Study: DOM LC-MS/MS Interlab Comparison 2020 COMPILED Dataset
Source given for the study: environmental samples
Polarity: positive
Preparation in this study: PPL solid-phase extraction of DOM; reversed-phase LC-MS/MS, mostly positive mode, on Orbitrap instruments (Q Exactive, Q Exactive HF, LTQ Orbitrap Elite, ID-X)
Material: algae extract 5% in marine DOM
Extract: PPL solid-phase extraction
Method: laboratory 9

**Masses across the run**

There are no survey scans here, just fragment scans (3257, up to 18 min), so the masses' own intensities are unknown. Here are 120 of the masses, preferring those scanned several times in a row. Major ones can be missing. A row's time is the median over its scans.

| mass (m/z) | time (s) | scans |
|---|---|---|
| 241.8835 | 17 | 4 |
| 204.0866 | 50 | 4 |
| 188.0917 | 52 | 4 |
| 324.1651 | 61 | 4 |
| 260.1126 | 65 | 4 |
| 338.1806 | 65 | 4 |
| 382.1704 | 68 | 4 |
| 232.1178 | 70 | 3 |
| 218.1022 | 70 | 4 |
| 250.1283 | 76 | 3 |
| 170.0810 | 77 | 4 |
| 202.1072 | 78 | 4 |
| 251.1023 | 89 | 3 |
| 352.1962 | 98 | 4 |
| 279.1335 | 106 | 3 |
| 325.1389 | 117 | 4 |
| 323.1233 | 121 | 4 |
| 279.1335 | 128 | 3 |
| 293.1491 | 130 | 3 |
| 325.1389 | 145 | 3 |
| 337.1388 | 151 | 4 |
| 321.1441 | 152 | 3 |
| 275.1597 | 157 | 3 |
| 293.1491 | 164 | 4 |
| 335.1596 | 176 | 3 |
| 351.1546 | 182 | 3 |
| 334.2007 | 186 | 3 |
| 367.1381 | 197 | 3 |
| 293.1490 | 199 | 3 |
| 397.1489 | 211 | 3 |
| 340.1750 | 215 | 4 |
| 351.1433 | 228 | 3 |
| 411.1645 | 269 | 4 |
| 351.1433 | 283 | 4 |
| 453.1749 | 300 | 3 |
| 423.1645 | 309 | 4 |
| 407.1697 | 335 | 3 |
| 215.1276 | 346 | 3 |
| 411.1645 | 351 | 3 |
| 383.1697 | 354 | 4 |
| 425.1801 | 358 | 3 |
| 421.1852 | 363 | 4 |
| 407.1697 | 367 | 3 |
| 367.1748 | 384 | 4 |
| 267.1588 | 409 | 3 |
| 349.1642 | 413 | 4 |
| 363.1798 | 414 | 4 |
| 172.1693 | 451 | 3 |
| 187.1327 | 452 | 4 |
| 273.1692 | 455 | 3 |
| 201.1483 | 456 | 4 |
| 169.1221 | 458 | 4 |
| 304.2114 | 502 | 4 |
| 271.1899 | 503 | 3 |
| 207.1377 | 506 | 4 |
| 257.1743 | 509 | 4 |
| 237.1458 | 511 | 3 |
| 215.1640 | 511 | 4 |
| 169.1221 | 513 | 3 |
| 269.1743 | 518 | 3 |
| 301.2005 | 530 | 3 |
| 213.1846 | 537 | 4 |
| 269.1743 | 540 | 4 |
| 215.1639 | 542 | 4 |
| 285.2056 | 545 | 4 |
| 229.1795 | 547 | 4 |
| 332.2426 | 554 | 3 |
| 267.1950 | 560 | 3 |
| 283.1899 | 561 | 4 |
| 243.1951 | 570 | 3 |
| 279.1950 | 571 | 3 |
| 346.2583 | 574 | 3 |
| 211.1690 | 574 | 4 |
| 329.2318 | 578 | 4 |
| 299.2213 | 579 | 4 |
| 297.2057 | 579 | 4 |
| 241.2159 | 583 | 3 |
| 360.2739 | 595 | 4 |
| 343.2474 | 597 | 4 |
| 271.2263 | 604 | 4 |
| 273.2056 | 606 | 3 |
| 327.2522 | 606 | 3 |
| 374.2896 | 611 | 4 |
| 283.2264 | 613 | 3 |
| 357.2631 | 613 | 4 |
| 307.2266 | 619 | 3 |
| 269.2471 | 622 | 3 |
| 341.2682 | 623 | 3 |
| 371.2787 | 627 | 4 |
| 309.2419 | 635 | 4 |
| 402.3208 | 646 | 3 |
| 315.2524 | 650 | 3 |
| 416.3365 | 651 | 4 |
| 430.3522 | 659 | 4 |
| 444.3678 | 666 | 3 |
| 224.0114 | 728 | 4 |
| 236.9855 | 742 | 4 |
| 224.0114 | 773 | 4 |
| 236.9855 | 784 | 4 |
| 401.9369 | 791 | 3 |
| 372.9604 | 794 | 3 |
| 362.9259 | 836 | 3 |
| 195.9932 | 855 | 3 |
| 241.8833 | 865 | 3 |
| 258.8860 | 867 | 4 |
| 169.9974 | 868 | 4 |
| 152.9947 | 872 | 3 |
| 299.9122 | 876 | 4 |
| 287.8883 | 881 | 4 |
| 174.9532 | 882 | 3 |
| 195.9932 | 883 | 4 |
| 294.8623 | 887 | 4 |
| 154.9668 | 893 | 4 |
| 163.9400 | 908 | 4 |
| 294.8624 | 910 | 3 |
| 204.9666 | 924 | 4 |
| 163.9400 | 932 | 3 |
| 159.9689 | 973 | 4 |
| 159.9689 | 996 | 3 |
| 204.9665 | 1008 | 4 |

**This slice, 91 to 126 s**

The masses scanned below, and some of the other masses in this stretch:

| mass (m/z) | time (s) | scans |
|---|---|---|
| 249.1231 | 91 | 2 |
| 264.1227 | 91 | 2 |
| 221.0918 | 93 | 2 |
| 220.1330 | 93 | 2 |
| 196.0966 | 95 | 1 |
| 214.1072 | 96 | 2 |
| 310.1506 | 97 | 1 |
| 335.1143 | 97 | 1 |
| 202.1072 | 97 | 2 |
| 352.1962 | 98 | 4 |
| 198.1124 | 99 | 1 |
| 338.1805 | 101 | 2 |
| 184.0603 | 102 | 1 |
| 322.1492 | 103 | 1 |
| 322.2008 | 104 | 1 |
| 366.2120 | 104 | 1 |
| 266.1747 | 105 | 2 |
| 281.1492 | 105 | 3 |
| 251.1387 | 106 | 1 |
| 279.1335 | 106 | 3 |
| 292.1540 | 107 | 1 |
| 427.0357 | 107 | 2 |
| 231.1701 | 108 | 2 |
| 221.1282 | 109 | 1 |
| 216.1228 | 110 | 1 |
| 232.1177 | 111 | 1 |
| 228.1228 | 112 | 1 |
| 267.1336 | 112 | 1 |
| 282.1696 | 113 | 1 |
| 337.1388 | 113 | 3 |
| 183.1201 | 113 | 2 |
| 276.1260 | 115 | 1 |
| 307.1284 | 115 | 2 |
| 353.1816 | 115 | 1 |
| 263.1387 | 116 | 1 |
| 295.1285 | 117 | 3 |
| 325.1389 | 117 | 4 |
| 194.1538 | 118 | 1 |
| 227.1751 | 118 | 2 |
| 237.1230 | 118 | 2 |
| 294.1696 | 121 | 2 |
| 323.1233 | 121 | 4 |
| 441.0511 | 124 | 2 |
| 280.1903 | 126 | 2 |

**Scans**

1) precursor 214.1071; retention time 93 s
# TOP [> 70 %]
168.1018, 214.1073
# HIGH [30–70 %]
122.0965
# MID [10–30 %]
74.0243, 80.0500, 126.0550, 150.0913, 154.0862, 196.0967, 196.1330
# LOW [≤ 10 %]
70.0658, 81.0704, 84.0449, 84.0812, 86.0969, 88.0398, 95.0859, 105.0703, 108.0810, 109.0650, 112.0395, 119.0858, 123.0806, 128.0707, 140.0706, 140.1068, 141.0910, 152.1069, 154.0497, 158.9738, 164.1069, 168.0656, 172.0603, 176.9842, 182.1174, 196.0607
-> kainic acid, C10H15NO4, [M+H]+, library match (level 2). SMILES OC(=O)C1NCC(C(=C)C)C1CC(=O)O.
Peak formulas, by exact mass: 74.0243 C2H4NO2+ | 80.0500 C5H6N+ | 81.0704 C6H9+ | 84.0449 C4H6NO+ | 88.0398 C3H6NO2+ | 95.0859 C7H11+ | 105.0703 C8H9+ | 108.0810 C7H10N+ | 109.0650 C7H9O+ | 112.0395 C5H6NO2+ | 122.0965 C8H12N+ | 123.0806 C8H11O+ | 126.0550 C6H8NO2+ | 141.0910 C8H13O2+ | 150.0913 C9H12NO+ | 152.1069 C9H14NO+ | 154.0862 C8H12NO2+ | 168.1018 C9H14NO2+ | 196.0967 C10H14NO3+ | 214.1073 C10H16NO4+ (precursor)

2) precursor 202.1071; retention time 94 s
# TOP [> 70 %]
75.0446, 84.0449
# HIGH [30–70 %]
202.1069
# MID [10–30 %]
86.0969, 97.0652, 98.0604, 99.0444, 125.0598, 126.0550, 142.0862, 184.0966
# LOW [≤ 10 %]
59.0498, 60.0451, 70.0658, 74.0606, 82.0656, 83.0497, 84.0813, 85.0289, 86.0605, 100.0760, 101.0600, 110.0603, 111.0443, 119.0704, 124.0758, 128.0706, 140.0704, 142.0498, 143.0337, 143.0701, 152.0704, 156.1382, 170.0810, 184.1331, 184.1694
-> Composition C9H16NO4+; not identified further. (p = 1.00).
Peak formulas, by exact mass: 59.0498 C3H7O+ | 60.0451 C2H6NO+ | 70.0658 C4H8N+ | 74.0606 C3H8NO+ | 75.0446 C3H7O2+ | 82.0656 C5H8N+ | 83.0497 C5H7O+ | 84.0449 C4H6NO+ | 84.0813 C5H10N+ | 85.0289 C4H5O2+ | 86.0605 C4H8NO+ | 86.0969 C5H12N+ | 97.0652 C6H9O+ | 98.0604 C5H8NO+ | 99.0444 C5H7O2+ | 100.0760 C5H10NO+ | 101.0600 C5H9O2+ | 110.0603 C6H8NO+ | 111.0443 C6H7O2+ | 119.0704 C5H11O3+ | 124.0758 C7H10NO+ | 125.0598 C7H9O2+ | 126.0550 C6H8NO2+ | 128.0706 C6H10NO2+ | 140.0704 C7H10NO2+ | 142.0498 C6H8NO3+ | 142.0862 C7H12NO2+ | 143.0337 C6H7O4+ | 143.0701 C7H11O3+ | 152.0704 C8H10NO2+ | 170.0810 C8H12NO3+ | 184.0966 C9H14NO3+ | 202.1069 C9H16NO4+ (precursor)

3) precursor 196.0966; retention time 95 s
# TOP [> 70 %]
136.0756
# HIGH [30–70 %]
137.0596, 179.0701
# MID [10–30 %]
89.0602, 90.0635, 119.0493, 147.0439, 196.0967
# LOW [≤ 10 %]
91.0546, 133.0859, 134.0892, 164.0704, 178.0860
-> Neutral formula C10H13NO3 ([M+H]+); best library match Tyrosine methyl ester, SMILES C(c1ccc(O)cc1)C(N)C(=O)OC.
Peak formulas, by exact mass: 91.0546 C7H7+ benzyl/tropylium | 119.0493 C8H7O+ | 136.0756 C8H10NO+ tyrosine immonium | 137.0596 C8H9O2+ | 147.0439 C9H7O2+ | 179.0701 C10H11O3+ | 196.0967 C10H14NO3+ (precursor)

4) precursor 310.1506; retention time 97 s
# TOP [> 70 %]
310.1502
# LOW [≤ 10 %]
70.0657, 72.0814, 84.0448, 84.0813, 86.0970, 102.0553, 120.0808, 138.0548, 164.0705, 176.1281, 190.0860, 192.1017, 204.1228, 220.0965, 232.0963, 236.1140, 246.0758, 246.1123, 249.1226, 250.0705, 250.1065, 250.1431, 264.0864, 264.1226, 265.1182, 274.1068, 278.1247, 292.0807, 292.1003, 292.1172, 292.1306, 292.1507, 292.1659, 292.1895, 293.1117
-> Losses from the precursor: CH4O to 278.1247. Small ions: 120.0808 C8H10N+, 102.0553 C4H8NO2+, 86.0970 C5H12N+, 84.0813 C5H10N+, 84.0448 C4H6NO+, 72.0814 C4H10N+, 70.0657 C4H8N+.

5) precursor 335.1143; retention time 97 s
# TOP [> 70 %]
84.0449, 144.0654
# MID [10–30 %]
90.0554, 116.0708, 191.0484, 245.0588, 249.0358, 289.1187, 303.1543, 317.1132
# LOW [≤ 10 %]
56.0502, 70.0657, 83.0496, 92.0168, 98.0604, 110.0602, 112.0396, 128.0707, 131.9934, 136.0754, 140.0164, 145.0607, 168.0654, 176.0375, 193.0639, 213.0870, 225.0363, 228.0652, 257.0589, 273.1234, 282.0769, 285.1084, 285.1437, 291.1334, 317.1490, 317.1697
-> Small ions: 145.0607 C5H9N2O3+, 144.0654 C6H10NO3+, 116.0708 C5H10NO2+, 112.0396 C5H6NO2+, 98.0604 C5H8NO+, 90.0554 C3H8NO2+, 84.0449 C4H6NO+.

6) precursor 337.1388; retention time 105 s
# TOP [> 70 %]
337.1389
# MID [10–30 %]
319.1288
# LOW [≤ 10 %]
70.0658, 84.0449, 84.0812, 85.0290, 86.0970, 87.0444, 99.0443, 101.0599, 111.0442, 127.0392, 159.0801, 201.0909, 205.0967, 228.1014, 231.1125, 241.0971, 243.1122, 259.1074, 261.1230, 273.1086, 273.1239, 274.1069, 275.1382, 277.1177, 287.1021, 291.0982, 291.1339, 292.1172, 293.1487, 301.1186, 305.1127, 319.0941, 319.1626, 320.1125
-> Ion formula probably C16H21N2O6+. (p = 0.85).
Peak formulas, by exact mass: 70.0658 C4H8N+ | 84.0449 C4H6NO+ | 84.0812 C5H10N+ | 85.0290 C4H5O2+ | 86.0970 C5H12N+ | 87.0444 C4H7O2+ | 99.0443 C5H7O2+ | 101.0599 C5H9O2+ | 111.0442 C6H7O2+ | 127.0392 C6H7O3+ | 159.0801 C11H11O+ | 201.0909 C13H13O2+ | 205.0967 C11H13N2O2+ | 228.1014 C14H14NO2+ | 231.1125 C13H15N2O2+ | 241.0971 C14H13N2O2+ | 259.1074 C14H15N2O3+ | 261.1230 C14H17N2O3+ | 273.1086 C11H17N2O6+ | 273.1239 C15H17N2O3+ | 291.0982 C14H15N2O5+ | 291.1339 C15H19N2O4+ | 301.1186 C16H17N2O4+ | 319.1288 C16H19N2O5+ | 337.1389 C16H21N2O6+ (precursor)

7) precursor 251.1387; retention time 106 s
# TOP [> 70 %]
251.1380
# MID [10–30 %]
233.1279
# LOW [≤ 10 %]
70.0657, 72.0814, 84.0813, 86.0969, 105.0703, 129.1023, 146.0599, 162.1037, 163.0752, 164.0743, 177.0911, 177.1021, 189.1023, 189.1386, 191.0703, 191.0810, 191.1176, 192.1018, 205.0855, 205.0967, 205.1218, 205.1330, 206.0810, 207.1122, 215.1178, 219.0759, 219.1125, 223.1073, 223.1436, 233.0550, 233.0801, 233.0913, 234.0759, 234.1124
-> Losses from the precursor: H2O to 233.1279, CH4O to 219.1125, 2 H2O to 215.1178, C2H6O to 205.0967. Small ions: 146.0599 C9H8NO+, 129.1023 C6H13N2O+, 105.0703 C8H9+, 86.0969 C5H12N+, 84.0813 C5H10N+, 72.0814 C4H10N+, 70.0657 C4H8N+.

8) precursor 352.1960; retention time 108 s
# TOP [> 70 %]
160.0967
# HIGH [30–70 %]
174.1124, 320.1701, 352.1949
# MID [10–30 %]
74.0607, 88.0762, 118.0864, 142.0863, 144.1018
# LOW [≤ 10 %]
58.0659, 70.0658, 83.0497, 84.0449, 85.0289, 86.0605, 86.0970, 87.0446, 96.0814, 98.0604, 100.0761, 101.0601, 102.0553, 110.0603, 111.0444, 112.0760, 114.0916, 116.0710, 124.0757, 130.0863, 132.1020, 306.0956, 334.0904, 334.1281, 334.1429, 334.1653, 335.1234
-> Losses from the precursor: CH4O to 320.1701. Small ions: 174.1124 C8H16NO3+, 160.0967 C7H14NO3+, 144.1018 C7H14NO2+, 142.0863 C7H12NO2+, 132.1020 C6H14NO2+, 118.0864 C5H12NO2+, 102.0553 C4H8NO2+, 98.0604 C5H8NO+, 88.0762 C4H10NO+, 85.0289 C4H5O2+, 74.0607 C3H8NO+, 70.0658 C4H8N+.

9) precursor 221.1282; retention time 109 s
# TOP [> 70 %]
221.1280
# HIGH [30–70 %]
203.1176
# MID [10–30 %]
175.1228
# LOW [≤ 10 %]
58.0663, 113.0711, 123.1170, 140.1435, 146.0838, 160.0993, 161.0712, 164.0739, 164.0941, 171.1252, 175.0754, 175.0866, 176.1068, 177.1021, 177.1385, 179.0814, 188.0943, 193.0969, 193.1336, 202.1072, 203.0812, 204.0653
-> Likely formula C12H16N2O2 ([M+H]+, ion C12H17N2O2+). (p = 0.75).
Peak formulas, by exact mass: 175.1228 C11H15N2+ | 177.1021 C10H13N2O+ | 203.1176 C12H15N2O+ | 221.1280 C12H17N2O2+ (precursor)

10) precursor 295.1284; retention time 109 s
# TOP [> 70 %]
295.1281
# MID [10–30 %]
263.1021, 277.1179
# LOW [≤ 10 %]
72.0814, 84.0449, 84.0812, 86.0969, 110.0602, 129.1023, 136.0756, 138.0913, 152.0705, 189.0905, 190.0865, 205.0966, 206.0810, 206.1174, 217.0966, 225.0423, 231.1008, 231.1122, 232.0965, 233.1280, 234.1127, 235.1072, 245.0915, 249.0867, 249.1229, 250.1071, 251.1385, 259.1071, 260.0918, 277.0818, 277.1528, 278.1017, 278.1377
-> Likely formula C14H18N2O5 ([M+H]+, ion C14H19N2O5+).

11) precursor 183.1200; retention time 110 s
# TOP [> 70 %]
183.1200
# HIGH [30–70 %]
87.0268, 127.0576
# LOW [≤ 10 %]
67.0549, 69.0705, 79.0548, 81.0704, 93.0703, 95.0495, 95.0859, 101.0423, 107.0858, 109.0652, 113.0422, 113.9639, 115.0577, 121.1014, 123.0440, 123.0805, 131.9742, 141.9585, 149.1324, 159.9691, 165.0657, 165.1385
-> Ion formula probably C11H19S+. (p = 0.76).
Peak formulas, by exact mass: 81.0704 C6H9+ | 87.0268 C4H7S+ | 93.0703 C7H9+ | 95.0859 C7H11+ | 101.0423 C5H9S+ | 113.0422 C6H9S+ | 127.0576 C7H11S+ | 149.1324 C11H17+ | 183.1200 C11H19S+ (precursor)

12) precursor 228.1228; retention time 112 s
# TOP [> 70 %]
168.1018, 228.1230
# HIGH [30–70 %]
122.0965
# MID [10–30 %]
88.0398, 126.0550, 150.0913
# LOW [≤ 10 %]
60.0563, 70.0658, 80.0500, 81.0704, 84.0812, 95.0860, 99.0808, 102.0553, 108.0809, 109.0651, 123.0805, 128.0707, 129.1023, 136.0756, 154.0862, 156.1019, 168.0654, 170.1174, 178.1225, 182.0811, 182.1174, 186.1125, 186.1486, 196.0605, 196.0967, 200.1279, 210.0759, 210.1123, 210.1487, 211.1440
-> Likely formula C11H17NO4 ([M+H]+, ion C11H18NO4+). (p = 0.71).
Peak formulas, by exact mass: 80.0500 C5H6N+ | 88.0398 C3H6NO2+ | 95.0860 C7H11+ | 122.0965 C8H12N+ | 123.0805 C8H11O+ | 126.0550 C6H8NO2+ | 150.0913 C9H12NO+ | 168.1018 C9H14NO2+ | 182.1174 C10H16NO2+ | 210.1123 C11H16NO3+ | 228.1230 C11H18NO4+ (precursor)

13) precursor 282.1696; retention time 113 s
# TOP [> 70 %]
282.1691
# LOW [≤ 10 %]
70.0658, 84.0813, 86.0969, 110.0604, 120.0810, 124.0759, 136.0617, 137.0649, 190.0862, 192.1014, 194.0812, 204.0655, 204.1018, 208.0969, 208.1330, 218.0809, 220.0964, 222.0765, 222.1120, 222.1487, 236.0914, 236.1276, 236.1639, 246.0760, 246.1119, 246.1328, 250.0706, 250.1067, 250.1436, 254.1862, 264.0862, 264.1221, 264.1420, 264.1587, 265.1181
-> Ion formula probably C15H24NO4+.

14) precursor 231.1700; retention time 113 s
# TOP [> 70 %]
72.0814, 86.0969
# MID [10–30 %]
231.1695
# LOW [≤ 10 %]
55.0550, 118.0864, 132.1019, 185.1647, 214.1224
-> [M+H]+ of C11H22N2O3; a weak lead is ValylIsoleucine, CCC(C)C(NC(=O)C(N)C(C)C)C(=O)O or something close to it. (p = 0.55).
Peak formulas, by exact mass: 72.0814 C4H10N+ | 86.0969 C5H12N+ | 132.1019 C6H14NO2+ | 185.1647 C10H21N2O+ | 231.1695 C11H23N2O3+ (precursor)

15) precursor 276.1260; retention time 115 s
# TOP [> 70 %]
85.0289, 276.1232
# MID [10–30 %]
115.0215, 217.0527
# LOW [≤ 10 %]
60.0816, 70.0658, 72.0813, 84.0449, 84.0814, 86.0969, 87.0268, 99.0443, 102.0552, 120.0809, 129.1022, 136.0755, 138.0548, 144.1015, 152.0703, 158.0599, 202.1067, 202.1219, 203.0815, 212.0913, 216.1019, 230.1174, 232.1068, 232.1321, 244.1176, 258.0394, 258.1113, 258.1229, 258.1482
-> Losses from the precursor: C3H9N to 217.0527. Ranked ion formulas (unconfirmed): C12H22NO4S+, score 0.77. If right, neutral C12H21NO4S, [M+H]+. Under C12H22NO4S+: assigned product ions: 217.0527 C9H13O4S+, 144.1015 C7H14NO2+, 115.0215 C5H7OS+, 85.0289 C4H5O2+, 60.0816 C3H10N+.

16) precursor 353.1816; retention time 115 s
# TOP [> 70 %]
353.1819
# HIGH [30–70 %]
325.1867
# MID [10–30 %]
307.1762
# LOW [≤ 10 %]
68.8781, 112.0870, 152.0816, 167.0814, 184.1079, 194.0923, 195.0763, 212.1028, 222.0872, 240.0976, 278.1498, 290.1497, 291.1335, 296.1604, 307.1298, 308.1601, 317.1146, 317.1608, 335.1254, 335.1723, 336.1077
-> Composition C16H25N4O5+; not identified further.

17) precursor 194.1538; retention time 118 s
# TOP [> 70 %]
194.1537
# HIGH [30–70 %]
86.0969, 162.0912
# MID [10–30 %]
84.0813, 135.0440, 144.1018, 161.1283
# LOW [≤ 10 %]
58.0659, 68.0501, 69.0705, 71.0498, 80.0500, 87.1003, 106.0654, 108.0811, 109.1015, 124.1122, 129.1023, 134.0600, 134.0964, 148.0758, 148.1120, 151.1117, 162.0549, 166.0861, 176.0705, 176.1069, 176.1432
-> Ion formula probably C12H20NO+.

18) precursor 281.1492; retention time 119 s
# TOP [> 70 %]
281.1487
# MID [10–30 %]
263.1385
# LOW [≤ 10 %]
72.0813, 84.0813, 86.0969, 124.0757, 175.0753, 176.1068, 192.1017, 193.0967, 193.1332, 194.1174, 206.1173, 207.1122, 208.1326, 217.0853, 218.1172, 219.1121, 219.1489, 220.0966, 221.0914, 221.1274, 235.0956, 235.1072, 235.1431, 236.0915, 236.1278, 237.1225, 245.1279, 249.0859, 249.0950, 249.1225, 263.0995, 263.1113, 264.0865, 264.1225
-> Composition C14H21N2O4+; not identified further.

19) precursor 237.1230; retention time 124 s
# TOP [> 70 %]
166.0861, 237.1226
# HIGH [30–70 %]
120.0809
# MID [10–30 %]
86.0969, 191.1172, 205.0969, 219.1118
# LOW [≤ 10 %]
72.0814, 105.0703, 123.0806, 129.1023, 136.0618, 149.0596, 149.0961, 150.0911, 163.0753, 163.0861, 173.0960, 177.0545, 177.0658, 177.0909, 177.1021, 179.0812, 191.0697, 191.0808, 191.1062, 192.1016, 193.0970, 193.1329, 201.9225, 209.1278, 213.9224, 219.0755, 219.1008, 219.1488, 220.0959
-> [M+H]+ of C12H16N2O3; a weak lead is Ala-phe, CC(N)C(=O)NC(Cc1ccccc1)C(=O)O or something close to it. (p = 0.53).
Peak formulas, by exact mass: 86.0969 C5H12N+ | 120.0809 C8H10N+ | 149.0596 C9H9O2+ | 166.0861 C9H12NO2+ | 177.0909 C11H13O2+ | 177.1021 C10H13N2O+ | 179.0812 C9H11N2O2+ | 193.0970 C10H13N2O2+ | 205.0969 C11H13N2O2+ | 237.1226 C12H17N2O3+ (precursor)

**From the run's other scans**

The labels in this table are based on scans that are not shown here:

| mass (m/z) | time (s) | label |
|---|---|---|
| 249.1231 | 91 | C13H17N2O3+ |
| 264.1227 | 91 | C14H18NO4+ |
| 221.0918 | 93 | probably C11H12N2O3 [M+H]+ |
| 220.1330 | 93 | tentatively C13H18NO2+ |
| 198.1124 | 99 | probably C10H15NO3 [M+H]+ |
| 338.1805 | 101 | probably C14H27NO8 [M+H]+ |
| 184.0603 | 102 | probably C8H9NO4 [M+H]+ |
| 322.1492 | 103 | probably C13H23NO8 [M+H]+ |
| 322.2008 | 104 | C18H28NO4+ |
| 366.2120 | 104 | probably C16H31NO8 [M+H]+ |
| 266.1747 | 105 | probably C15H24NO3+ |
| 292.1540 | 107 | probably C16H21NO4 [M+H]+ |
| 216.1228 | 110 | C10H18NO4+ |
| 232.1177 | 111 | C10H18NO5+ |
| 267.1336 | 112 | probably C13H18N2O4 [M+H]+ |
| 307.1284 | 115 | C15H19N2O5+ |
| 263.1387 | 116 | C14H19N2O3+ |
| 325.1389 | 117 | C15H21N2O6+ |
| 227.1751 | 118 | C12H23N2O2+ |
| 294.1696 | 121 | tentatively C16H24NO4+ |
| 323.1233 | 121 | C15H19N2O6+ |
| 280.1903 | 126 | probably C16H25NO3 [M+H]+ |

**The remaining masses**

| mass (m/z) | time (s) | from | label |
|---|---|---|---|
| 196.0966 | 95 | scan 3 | putatively Tyrosine methyl ester, C10H13NO3 [M+H]+ |
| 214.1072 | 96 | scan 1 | putatively kainic acid, C10H15NO4 [M+H]+ |
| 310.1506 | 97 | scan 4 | unknown |
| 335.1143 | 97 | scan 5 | unknown |
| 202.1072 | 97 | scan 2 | C9H16NO4+ |
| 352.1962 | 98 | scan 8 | unknown |
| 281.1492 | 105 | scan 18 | probably C14H21N2O4+ |
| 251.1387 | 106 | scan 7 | unknown |
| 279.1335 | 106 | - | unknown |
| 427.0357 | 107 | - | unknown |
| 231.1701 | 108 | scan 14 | tentatively ValylIsoleucine or an isomer, C11H22N2O3 [M+H]+ |
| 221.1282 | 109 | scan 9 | probably C12H16N2O2 [M+H]+ |
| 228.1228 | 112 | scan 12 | probably C11H17NO4 [M+H]+ |
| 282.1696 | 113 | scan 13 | tentatively C15H24NO4+ |
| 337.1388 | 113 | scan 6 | tentatively C16H21N2O6+ |
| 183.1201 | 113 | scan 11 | tentatively C11H19S+ |
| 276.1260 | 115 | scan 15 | unknown |
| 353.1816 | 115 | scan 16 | probably C16H25N4O5+ |
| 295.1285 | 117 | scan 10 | probably C14H18N2O5 [M+H]+ |
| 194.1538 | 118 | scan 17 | tentatively C12H20NO+ |
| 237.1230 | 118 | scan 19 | tentatively Ala-phe or an isomer, C12H16N2O3 [M+H]+ |
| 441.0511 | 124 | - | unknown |